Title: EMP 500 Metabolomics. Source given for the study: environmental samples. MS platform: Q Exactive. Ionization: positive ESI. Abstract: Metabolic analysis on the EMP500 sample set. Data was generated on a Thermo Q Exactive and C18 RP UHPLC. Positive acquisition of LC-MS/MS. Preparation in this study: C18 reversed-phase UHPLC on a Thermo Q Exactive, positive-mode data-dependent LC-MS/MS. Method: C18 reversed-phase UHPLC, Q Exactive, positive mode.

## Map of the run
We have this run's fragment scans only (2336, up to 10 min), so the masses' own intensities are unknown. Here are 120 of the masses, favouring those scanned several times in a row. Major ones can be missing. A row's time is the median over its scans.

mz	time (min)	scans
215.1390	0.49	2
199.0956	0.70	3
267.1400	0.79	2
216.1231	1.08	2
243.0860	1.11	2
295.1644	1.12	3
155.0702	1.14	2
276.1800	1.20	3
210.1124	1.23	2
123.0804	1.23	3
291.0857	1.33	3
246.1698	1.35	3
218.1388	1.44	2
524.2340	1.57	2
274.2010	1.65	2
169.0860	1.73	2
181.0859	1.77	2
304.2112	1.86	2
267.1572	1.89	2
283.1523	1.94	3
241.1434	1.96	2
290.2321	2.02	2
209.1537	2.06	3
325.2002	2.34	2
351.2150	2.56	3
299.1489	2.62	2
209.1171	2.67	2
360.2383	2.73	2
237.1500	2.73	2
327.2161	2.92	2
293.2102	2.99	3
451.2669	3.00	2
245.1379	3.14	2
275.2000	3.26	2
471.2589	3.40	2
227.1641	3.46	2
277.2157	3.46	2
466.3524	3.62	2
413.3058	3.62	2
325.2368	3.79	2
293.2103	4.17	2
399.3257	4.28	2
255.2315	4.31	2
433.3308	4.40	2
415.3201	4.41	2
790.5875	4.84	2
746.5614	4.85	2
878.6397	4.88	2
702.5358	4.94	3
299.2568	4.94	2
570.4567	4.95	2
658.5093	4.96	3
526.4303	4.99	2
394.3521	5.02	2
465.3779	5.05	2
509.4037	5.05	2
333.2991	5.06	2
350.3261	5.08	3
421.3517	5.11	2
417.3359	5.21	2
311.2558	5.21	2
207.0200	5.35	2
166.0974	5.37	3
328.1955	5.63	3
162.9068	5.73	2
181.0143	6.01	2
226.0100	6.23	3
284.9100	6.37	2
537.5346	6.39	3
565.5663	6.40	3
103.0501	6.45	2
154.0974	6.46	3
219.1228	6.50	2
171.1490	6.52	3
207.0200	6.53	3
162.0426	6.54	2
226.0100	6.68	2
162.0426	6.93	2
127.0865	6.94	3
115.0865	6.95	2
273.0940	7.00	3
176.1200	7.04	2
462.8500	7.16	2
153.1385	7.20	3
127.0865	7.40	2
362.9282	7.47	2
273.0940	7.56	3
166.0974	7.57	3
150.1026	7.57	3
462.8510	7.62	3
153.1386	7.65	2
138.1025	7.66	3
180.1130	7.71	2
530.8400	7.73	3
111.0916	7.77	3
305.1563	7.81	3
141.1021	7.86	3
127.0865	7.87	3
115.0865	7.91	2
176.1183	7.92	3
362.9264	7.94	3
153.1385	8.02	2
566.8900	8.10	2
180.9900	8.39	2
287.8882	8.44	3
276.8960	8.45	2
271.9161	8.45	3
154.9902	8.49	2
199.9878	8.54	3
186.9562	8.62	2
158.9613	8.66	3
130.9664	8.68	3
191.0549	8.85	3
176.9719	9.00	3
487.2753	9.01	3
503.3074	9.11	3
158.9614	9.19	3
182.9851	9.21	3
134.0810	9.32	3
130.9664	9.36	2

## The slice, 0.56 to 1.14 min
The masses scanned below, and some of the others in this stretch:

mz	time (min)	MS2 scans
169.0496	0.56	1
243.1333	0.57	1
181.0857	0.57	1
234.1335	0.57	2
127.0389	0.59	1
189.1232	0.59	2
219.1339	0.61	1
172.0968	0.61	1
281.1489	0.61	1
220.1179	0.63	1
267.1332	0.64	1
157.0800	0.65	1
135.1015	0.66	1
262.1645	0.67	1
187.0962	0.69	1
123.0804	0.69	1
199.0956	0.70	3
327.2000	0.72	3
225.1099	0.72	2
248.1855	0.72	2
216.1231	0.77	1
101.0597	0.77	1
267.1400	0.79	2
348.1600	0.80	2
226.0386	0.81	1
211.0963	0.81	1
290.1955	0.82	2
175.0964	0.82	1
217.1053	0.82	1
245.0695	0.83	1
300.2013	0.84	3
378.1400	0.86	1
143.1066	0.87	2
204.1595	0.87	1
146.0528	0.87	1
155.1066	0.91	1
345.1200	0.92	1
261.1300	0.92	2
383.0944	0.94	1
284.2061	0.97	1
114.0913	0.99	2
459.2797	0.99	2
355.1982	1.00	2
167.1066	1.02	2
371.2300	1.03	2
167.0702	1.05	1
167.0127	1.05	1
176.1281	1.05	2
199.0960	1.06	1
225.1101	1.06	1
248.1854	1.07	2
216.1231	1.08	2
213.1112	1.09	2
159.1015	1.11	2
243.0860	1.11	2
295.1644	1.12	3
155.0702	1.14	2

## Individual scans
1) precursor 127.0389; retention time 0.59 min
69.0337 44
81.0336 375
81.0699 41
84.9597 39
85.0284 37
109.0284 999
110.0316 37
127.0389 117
The ion is C6H7O3+. (p = 1.00).
Peak assignments:
- 69.0337 = C4H5O+ loss of C2H2O2
- 81.0336 = C5H5O+ loss of CH2O2
- 109.0284 = C6H5O2+ loss of H2O
- 127.0389 = precursor

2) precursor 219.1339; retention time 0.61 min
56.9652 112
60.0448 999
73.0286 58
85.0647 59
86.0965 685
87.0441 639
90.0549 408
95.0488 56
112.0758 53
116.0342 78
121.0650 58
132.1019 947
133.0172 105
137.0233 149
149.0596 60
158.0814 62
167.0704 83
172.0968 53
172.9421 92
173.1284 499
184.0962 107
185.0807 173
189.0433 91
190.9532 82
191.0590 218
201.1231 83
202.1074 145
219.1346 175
Tentative: Serylleucine (C9H18N2O4, [M+H]+), CC(C)CC(NC(=O)C(N)CO)C(=O)O, or a close isomer. Compound class: Carboxylic acids and derivatives.
Peak assignments:
- 60.0448 = C2H6NO+ loss of C7H13NO3
- 86.0965 = C5H12N+ loss of C4H7NO4
- 132.1019 = C6H14NO2+ loss of C3H5NO2
- 173.1284 = C8H17N2O2+ loss of CH2O2
- 201.1231 = C9H17N2O3+ loss of H2O
- 219.1346 = precursor

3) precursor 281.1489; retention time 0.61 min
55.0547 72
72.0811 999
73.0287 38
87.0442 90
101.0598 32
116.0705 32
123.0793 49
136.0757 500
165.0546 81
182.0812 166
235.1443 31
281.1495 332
C14H20N2O4, [M+H]+: Val-Tyr or an isomer (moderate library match). CC(C)C(N)C(=O)NC(Cc1ccc(O)cc1)C(=O)O. Compound class: Carboxylic acids and derivatives.
Peak assignments:
- 55.0547 = C4H7+
- 72.0811 = C4H10N+
- 136.0757 = C8H10NO+ loss of C6H11NO3
- 165.0546 = C9H9O3+ loss of C5H12N2O
- 182.0812 = C9H12NO3+ loss of C5H9NO
- 235.1443 = C13H19N2O2+ loss of CH2O2
- 281.1495 = precursor

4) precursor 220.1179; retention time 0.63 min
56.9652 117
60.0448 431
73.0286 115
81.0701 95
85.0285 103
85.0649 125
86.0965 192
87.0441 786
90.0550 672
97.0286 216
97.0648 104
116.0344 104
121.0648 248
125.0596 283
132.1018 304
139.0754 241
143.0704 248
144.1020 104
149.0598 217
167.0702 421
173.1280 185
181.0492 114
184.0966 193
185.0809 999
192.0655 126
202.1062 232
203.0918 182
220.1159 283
The ion is C9H18NO5+. (p = 0.99).
Peak assignments:
- 60.0448 = C2H6NO+ loss of C7H12O4
- 73.0286 = C3H5O2+ loss of C6H13NO3
- 81.0701 = C6H9+ loss of C3H9NO5
- 85.0285 = C4H5O2+ loss of C5H13NO3
- 85.0649 = C5H9O+ loss of C4H9NO4
- 86.0965 = C5H12N+ loss of C4H6O5
- 87.0441 = C4H7O2+ loss of C5H11NO3
- 90.0550 = C3H8NO2+ loss of C6H10O3
- 97.0286 = C5H5O2+
- 97.0648 = C6H9O+ loss of C3H9NO4
- 116.0344 = C4H6NO3+ loss of C5H12O2
- 121.0648 = C8H9O+
- 125.0596 = C7H9O2+
- 132.1018 = C6H14NO2+ loss of C3H4O3
- 139.0754 = C8H11O2+
- 143.0704 = C7H11O3+ loss of C2H7NO2
- 144.1020 = C7H14NO2+ loss of C2H4O3
- 149.0598 = C9H9O2+
- 167.0702 = C9H11O3+ loss of 2 H2O + NH3
- 184.0966 = C9H14NO3+ loss of 2 H2O
- 185.0809 = C9H13O4+ loss of H2O + NH3
- 202.1062 = C9H16NO4+ loss of H2O
- 203.0918 = C9H15O5+ loss of NH3
- 220.1159 = precursor

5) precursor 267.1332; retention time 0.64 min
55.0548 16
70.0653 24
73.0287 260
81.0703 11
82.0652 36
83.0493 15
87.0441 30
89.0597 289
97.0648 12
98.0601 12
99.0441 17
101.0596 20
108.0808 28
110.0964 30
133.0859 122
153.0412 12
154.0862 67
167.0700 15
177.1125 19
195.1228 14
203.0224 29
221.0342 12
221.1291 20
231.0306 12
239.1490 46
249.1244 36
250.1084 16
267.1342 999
Ion C13H19N2O4+, likely [M+H]+ of C13H18N2O4; structure open. (p = 0.87).
Peak assignments:
- 55.0548 = C4H7+
- 70.0653 = C4H8N+ loss of C9H11NO4
- 73.0287 = C3H5O2+ loss of C10H14N2O2
- 82.0652 = C5H8N+ loss of C8H11NO4
- 83.0493 = C5H7O+ loss of C8H12N2O3
- 87.0441 = C4H7O2+ loss of C9H12N2O2
- 89.0597 = C4H9O2+ loss of C9H10N2O2
- 97.0648 = C6H9O+ loss of C7H10N2O3
- 98.0601 = C5H8NO+ loss of C8H11NO3
- 99.0441 = C5H7O2+ loss of C8H12N2O2
- 101.0596 = C5H9O2+ loss of C8H10N2O2
- 108.0808 = C7H10N+ loss of C6H9NO4
- 110.0964 = C7H12N+ loss of C6H7NO4
- 133.0859 = C6H13O3+ loss of C7H6N2O
- 154.0862 = C8H12NO2+ loss of C5H7NO2
- 167.0700 = C9H11O3+ loss of C4H8N2O
- 221.1291 = C12H17N2O2+ loss of CH2O2
- 249.1244 = C13H17N2O3+ loss of H2O
- 250.1084 = C13H16NO4+ loss of NH3
- 267.1342 = precursor

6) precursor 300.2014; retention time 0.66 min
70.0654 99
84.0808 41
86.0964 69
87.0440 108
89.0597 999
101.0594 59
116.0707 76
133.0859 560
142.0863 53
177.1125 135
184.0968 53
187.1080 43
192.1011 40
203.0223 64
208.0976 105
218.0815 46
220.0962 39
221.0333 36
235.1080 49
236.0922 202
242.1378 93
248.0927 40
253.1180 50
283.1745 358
Best structure, with high confidence: Hexaethylene glycol, OCCOCCOCCOCCOCCOCCO (C12H26O7, [M+NH4]+). (p = 0.93). Likely class: Organooxygen compounds.
Peak assignments:
- 87.0440 = C4H7O2+
- 89.0597 = C4H9O2+ (piece *CCOCCO)
- 101.0594 = C5H9O2+
- 133.0859 = C6H13O3+ (piece *CCOCCOCCO)
- 184.0968 = C9H14NO3+
- 283.1745 = C12H27O7+ loss of NH3
Structure candidates for C12H26O7 [M+NH4]+, most likely first:
- 0.93 Hexaethylene glycol, OCCOCCOCCOCCOCCOCCO
- 0.07 something else

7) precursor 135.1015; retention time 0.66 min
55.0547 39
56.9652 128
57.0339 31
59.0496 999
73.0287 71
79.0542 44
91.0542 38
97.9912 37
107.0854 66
Ion C6H15O3+, likely [M+H]+ of C6H14O3; structure open. (p = 0.95). Likely class: Organooxygen compounds.
Peak assignments:
- 59.0496 = C3H7O+ loss of C3H8O2
- 73.0287 = C3H5O2+
Structure candidates for C6H14O3 [M+H]+, most likely first:
- 0.06 poly(propylene glycol) macromolecule, CC(O)COC(C)CO
- 0.04 Diglyme, COCCOCCOC
- 0.90 something else

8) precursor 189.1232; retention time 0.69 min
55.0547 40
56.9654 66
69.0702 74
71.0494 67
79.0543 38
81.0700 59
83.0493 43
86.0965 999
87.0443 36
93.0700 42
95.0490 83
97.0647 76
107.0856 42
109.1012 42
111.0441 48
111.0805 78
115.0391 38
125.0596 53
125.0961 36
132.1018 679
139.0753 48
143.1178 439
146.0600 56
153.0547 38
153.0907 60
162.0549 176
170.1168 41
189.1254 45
Ion C8H17N2O3+, likely [M+H]+ of C8H16N2O3; structure open. (p = 0.94). Likely class: Carboxylic acids and derivatives.
Peak assignments:
- 55.0547 = C4H7+ loss of C4H10N2O3
- 69.0702 = C5H9+ loss of C3H8N2O3
- 71.0494 = C4H7O+ loss of C4H10N2O2
- 81.0700 = C6H9+ loss of C2H8N2O3
- 83.0493 = C5H7O+ loss of C3H10N2O2
- 86.0965 = C5H12N+ loss of C3H5NO3
- 93.0700 = C7H9+
- 95.0490 = C6H7O+
- 97.0647 = C6H9O+ loss of C2H8N2O2
- 111.0441 = C6H7O2+
- 111.0805 = C7H11O+ loss of CH6N2O2
- 125.0596 = C7H9O2+
- 132.1018 = C6H14NO2+ loss of C2H3NO
- 143.1178 = C7H15N2O+ loss of CH2O2
- 189.1254 = precursor

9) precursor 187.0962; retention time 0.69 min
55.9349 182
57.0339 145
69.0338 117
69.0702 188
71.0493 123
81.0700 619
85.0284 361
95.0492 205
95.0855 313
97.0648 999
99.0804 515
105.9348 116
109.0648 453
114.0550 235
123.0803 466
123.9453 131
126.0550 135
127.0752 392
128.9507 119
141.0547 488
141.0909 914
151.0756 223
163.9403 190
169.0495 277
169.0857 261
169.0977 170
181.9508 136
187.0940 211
Ion C9H15O4+, likely [M+H]+ of C9H14O4; structure open. (p = 0.93).
Peak assignments:
- 57.0339 = C3H5O+ loss of C6H10O3
- 69.0338 = C4H5O+ loss of C5H10O3
- 69.0702 = C5H9+ loss of C4H6O4
- 71.0493 = C4H7O+ loss of C5H8O3
- 81.0700 = C6H9+ loss of C3H6O4
- 85.0284 = C4H5O2+ loss of C5H10O2
- 95.0492 = C6H7O+ loss of C3H8O3
- 95.0855 = C7H11+ loss of C2H4O4
- 97.0648 = C6H9O+ loss of C3H6O3
- 99.0804 = C6H11O+ loss of C3H4O3
- 109.0648 = C7H9O+ loss of C2H6O3
- 123.0803 = C8H11O+ loss of CH2O2 + H2O
- 127.0752 = C7H11O2+ loss of C2H4O2
- 141.0547 = C7H9O3+ loss of C2H6O
- 141.0909 = C8H13O2+ loss of CH2O2
- 151.0756 = C9H11O2+ loss of 2 H2O
- 169.0857 = C9H13O3+ loss of H2O

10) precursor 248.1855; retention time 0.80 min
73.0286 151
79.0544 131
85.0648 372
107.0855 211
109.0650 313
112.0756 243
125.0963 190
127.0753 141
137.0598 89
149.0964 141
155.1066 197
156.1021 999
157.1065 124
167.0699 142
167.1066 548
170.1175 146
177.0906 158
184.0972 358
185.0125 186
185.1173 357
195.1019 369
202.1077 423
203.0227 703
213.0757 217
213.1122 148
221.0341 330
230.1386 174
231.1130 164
Best ion formula, uncertain: C12H26NO4+. This scan alone may not settle the call. Much of the strong signal is not assigned to this ion.

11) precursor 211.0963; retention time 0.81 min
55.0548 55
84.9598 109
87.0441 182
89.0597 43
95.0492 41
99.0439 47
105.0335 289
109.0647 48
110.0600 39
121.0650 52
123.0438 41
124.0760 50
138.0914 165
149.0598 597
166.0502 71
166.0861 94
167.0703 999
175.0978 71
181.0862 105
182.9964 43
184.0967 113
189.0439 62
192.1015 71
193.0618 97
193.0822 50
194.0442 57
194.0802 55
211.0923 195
[M+H]+ of C11H14O4; best candidate, uncertain: 2-(2-Hydroxyethoxy)ethyl benzoate, O=C(OCCOCCO)c1ccccc1. (p = 0.67). Likely class: Benzene and substituted derivatives. This scan alone may not settle the call.
Peak assignments:
- 55.0548 = C4H7+ loss of C7H8O4
- 87.0441 = C4H7O2+ loss of C7H8O2
- 89.0597 = C4H9O2+ loss of C7H6O2
- 95.0492 = C6H7O+ loss of C5H8O3
- 99.0439 = C5H7O2+ loss of C6H8O2
- 105.0335 = C7H5O+ loss of C4H10O3
- 109.0647 = C7H9O+ loss of C4H6O3
- 121.0650 = C8H9O+ loss of C3H6O3
- 123.0438 = C7H7O2+ loss of C4H8O2
- 149.0598 = C9H9O2+ loss of C2H6O2
- 167.0703 = C9H11O3+ loss of C2H4O
- 181.0862 = C10H13O3+ loss of CH2O
Structure candidates for C11H14O4 [M+H]+, most likely first:
- 0.67 2-(2-Hydroxyethoxy)ethyl benzoate, O=C(OCCOCCO)c1ccccc1
- 0.33 something else

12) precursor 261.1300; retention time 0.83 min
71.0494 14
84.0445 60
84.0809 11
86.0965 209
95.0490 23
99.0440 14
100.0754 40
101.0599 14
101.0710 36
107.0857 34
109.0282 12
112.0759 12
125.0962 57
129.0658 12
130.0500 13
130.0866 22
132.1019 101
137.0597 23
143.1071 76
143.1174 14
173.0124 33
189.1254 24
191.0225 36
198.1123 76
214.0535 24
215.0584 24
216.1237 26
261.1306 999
Small ions: 107.0857 C8H11+, 71.0494 C4H7O+.

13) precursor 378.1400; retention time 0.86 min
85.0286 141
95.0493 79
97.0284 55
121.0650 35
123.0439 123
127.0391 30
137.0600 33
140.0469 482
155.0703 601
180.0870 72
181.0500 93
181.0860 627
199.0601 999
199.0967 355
[M+NH4]+ of C15H20O10: Glucosyringic acid, COc1cc(C(=O)O)cc(OC)c1OC1OC(CO)C(O)C(O)C1O, or an isomer much like it. (p = 0.94). Likely class: Tannins.
Peak assignments:
- 85.0286 = C4H5O2+
- 95.0493 = C6H7O+
- 97.0284 = C5H5O2+
- 123.0439 = C7H7O2+
- 140.0469 = C7H8O3+•
- 155.0703 = C8H11O3+
- 180.0870 = C6H14NO5+ loss of C9H10O5
- 181.0500 = C9H9O4+ loss of C6H15NO6
- 181.0860 = C10H13O3+ loss of C5H11NO7
- 199.0601 = C9H11O5+ loss of C6H13NO5
- 199.0967 = C10H15O4+ loss of C5H9NO6
Structure candidates for C15H20O10 [M+NH4]+, most likely first:
- 0.35 Glucosyringic acid, COc1cc(C(=O)O)cc(OC)c1OC1OC(CO)C(O)C(O)C1O
- 0.18 Benzoic acid + 1O, 2MeO, O-Hex, COc1cc(C(=O)OC2OC(CO)C(O)C(O)C2O)cc(OC)c1O
- 0.47 something else

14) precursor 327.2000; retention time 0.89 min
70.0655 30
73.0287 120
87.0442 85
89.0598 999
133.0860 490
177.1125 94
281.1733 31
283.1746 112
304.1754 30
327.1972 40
[M+H]+ of C14H30O8, probably heptaethylene glycol, OCCOCCOCCOCCOCCOCCOCCO. (p = 0.74). Likely class: Organooxygen compounds.
Peak assignments:
- 73.0287 = C3H5O2+
- 87.0442 = C4H7O2+
- 89.0598 = C4H9O2+ (piece *CCOCCO)
- 133.0860 = C6H13O3+ (piece *CCOCCOCCO)
- 177.1125 = C8H17O4+ (piece *CCOCCOCCOCCO)
- 283.1746 = C12H27O7+ loss of C2H4O
Structure candidates for C14H30O8 [M+H]+, most likely first:
- 0.74 heptaethylene glycol, OCCOCCOCCOCCOCCOCCOCCO
- 0.26 something else

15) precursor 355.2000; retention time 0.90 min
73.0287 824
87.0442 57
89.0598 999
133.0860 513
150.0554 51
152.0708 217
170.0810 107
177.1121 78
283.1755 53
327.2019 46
Small ions: 152.0708 C8H10NO2+, 89.0598 C4H9O2+, 87.0442 C4H7O2+, 73.0287 C3H5O2+. Commonly read as 89.0598 (polyethylene glycol unit), though other structures fit.

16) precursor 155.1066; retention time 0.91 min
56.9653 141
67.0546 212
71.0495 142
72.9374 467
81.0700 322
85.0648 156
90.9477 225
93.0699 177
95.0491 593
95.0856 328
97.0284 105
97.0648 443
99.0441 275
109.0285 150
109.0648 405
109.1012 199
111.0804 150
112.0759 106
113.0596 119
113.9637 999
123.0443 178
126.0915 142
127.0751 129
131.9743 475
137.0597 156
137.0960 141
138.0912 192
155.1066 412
Ion C9H15O2+, likely [M+H]+ of C9H14O2; structure open. (p = 0.87).
Peak assignments:
- 67.0546 = C5H7+ loss of C4H8O2
- 71.0495 = C4H7O+ loss of C5H8O
- 81.0700 = C6H9+ loss of C3H6O2
- 85.0648 = C5H9O+ loss of C4H6O
- 93.0699 = C7H9+ loss of C2H6O2
- 95.0491 = C6H7O+ loss of C3H8O
- 95.0856 = C7H11+ loss of C2H4O2
- 97.0284 = C5H5O2+ loss of C4H10
- 97.0648 = C6H9O+ loss of C3H6O
- 99.0441 = C5H7O2+ loss of C4H8
- 109.0648 = C7H9O+ loss of C2H6O
- 109.1012 = C8H13+ loss of CH2O2
- 111.0804 = C7H11O+ loss of C2H4O
- 113.0596 = C6H9O2+ loss of C3H6
- 127.0751 = C7H11O2+ loss of C2H4
- 137.0960 = C9H13O+ loss of H2O
- 155.1066 = precursor

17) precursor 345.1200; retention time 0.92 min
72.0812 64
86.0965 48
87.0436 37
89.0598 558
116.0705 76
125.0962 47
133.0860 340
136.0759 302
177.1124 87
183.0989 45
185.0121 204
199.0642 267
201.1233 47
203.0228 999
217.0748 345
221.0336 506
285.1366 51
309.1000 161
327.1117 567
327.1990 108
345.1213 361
Losses from the precursor: 2 H2O to 309.1000. Candidate ion formulas, none certain: C14H22N2O6P+, score 0.68. If right, neutral C14H21N2O6P, [M+H]+. If C14H22N2O6P+: fragments: 327.1117 C14H20N2O5P+, 309.1000 C14H18N2O4P+, 221.0336 C6H10N2O5P+, 217.0748 C8H14N2O3P+, 203.0228 C6H8N2O4P+, 201.1233 C9H17N2O3+, 185.0121 C6H6N2O3P+, 136.0759 C8H10NO+, 133.0860 C6H13O3+, 125.0962 C8H13O+, 116.0705 C5H10NO2+, 89.0598 C4H9O2+, 86.0965 C5H12N+, 72.0812 C4H10N+.

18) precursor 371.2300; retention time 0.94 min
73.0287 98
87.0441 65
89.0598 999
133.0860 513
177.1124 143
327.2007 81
Likely Octaethylene glycol, OCCOCCOCCOCCOCCOCCOCCOCCO or a close isomer (C16H34O9, [M+H]+). (p = 0.77).
Peak assignments:
- 73.0287 = C3H5O2+
- 87.0441 = C4H7O2+
- 89.0598 = C4H9O2+
- 133.0860 = C6H13O3+
- 177.1124 = C8H17O4+ loss of C8H18O5
- 327.2007 = C14H31O8+ loss of C2H4O
Structure candidates for C16H34O9 [M+H]+, most likely first:
- 0.46 Octaethylene glycol, OCCOCCOCCOCCOCCOCCOCCOCCO
- 0.54 something else

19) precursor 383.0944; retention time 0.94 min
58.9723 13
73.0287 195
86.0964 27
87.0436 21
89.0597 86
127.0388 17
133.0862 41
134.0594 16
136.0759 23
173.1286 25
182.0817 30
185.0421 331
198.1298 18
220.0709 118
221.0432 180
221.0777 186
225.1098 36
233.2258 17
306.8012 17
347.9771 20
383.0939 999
Comes out with scan 13, and the two masses fit one molecule, C15H20O10, as [M+NH4]+ there and [M+Na]+ here. That would make the ion C15H20NaO10+.
Peak assignments:
- 73.0287 = C3H5O2+
- 87.0436 = C4H7O2+
- 89.0597 = C4H9O2+
- 127.0388 = C6H7O3+
- 133.0862 = C6H13O3+
- 185.0421 = C6H10NaO5+ loss of C9H10O5
- 220.0709 = C10H13NaO4+•
- 221.0432 = C9H10NaO5+ loss of C6H10O5
- 221.0777 = C10H14NaO4+ loss of C5H6O6
- 383.0939 = precursor
Structure candidates for C15H20O10 [M+Na]+, most likely first:
- 0.04 Benzoic acid + 1O, 2MeO, O-Hex, COc1cc(C(=O)OC2OC(CO)C(O)C(O)C2O)cc(OC)c1O
- 0.04 Glucosyringic acid, COc1cc(C(=O)O)cc(OC)c1OC1OC(CO)C(O)C(O)C1O
- 0.03 COc1cc(C(=O)OC2OC(CO)C(O)C(O)C2O)cc(O)c1OC
- 0.89 something else

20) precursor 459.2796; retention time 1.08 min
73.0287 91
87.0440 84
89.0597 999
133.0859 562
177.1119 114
[M+H]+ of C20H42O11; best candidate, uncertain: decaethylene glycol, OCCOCCOCCOCCOCCOCCOCCOCCOCCOCCO. (p = 0.67). Likely class: Organooxygen compounds.
Peak assignments:
- 73.0287 = C3H5O2+
- 87.0440 = C4H7O2+
- 89.0597 = C4H9O2+
- 133.0859 = C6H13O3+
- 177.1119 = C8H17O4+
Structure candidates for C20H42O11 [M+H]+, most likely first:
- 0.67 decaethylene glycol, OCCOCCOCCOCCOCCOCCOCCOCCOCCOCCO
- 0.33 something else

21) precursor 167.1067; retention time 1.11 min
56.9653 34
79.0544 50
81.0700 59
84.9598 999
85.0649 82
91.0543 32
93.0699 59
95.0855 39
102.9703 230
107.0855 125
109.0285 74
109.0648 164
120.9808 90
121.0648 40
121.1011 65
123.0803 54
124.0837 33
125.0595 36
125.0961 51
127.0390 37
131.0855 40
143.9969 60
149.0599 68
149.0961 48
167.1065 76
Ion C10H15O2+, likely [M+H]+ of C10H14O2; structure open. Much of the strong signal is not assigned to this ion.

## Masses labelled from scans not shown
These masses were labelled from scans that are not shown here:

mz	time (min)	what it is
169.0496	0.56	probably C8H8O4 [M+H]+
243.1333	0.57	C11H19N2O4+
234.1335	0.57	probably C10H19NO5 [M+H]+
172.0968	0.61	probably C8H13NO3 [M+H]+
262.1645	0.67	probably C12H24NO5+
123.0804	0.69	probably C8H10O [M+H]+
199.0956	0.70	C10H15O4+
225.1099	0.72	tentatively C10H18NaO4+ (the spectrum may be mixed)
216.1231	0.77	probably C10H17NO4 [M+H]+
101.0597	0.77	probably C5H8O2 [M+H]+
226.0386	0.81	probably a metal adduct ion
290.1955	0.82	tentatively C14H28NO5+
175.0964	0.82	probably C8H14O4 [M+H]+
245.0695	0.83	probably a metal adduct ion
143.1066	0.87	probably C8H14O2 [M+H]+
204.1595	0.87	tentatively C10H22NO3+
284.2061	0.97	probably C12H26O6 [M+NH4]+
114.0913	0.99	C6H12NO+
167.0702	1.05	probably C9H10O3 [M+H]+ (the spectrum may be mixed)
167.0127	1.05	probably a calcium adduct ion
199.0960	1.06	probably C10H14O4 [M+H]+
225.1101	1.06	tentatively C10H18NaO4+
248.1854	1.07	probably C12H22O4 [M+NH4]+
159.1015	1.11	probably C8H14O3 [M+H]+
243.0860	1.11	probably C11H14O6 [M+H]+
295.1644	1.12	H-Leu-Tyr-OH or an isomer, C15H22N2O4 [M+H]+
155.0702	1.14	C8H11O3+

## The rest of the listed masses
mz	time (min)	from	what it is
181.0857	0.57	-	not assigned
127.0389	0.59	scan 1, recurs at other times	C6H7O3+ (perhaps background, or a peak's tail)
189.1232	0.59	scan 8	probably C8H16N2O3 [M+H]+
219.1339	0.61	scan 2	tentatively Serylleucine or an isomer, C9H18N2O4 [M+H]+
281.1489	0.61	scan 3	tentatively Val-Tyr or an isomer, C14H20N2O4 [M+H]+
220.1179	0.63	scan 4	C9H18NO5+
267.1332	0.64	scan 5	probably C13H18N2O4 [M+H]+
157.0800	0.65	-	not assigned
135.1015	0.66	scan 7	probably C6H14O3 [M+H]+
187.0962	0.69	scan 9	probably C9H14O4 [M+H]+
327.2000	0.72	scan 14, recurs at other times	likely heptaethylene glycol, C14H30O8 [M+H]+, usually a lab contaminant (perhaps background, or a peak's tail)
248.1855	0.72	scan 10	tentatively C12H26NO4+ (the spectrum may be mixed)
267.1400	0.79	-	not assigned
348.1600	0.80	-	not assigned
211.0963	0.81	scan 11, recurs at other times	tentatively 2-(2-Hydroxyethoxy)ethyl benzoate, C11H14O4 [M+H]+, usually a lab contaminant (perhaps background, or a peak's tail)
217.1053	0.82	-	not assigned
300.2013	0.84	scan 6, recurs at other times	Hexaethylene glycol, C12H26O7 [M+NH4]+, usually a lab contaminant (perhaps background, or a peak's tail)
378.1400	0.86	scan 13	Glucosyringic acid or an isomer, C15H20O10 [M+NH4]+
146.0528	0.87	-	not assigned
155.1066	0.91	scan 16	probably C9H14O2 [M+H]+
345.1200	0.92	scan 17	not assigned
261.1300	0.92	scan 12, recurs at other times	not assigned (perhaps background, or a peak's tail)
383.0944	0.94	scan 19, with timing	probably [M+Na]+ of the molecule that gives 378.1400 (Glucosyringic acid or an isomer)
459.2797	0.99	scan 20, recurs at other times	tentatively decaethylene glycol, C20H42O11 [M+H]+, usually a lab contaminant (perhaps background, or a peak's tail)
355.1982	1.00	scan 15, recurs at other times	not assigned (perhaps background, or a peak's tail)
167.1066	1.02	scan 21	probably C10H14O2 [M+H]+ (the spectrum may be mixed)
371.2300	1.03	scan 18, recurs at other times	likely Octaethylene glycol or an isomer, C16H34O9 [M+H]+, usually a lab contaminant (perhaps background, or a peak's tail)
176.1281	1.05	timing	probably [M+NH4]+ of the molecule that gives 159.1015 (C8H14O3)
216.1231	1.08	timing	probably [M+NH4]+ of the molecule that gives 199.0960 (C10H14O4)
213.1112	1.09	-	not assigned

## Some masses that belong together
- At 0.86 min, 2 masses probably come from one molecule, Glucosyringic acid or an isomer (C15H20O10): 378.1400 [M+NH4]+ and 383.0944 [M+Na]+.
- At 1.06 min, 2 masses probably come from one molecule, C10H14O4: 199.0960 [M+H]+ and 216.1231 [M+NH4]+.
- At 1.11 min, 2 masses probably come from one molecule, C8H14O3: 159.1015 [M+H]+ and 176.1281 [M+NH4]+.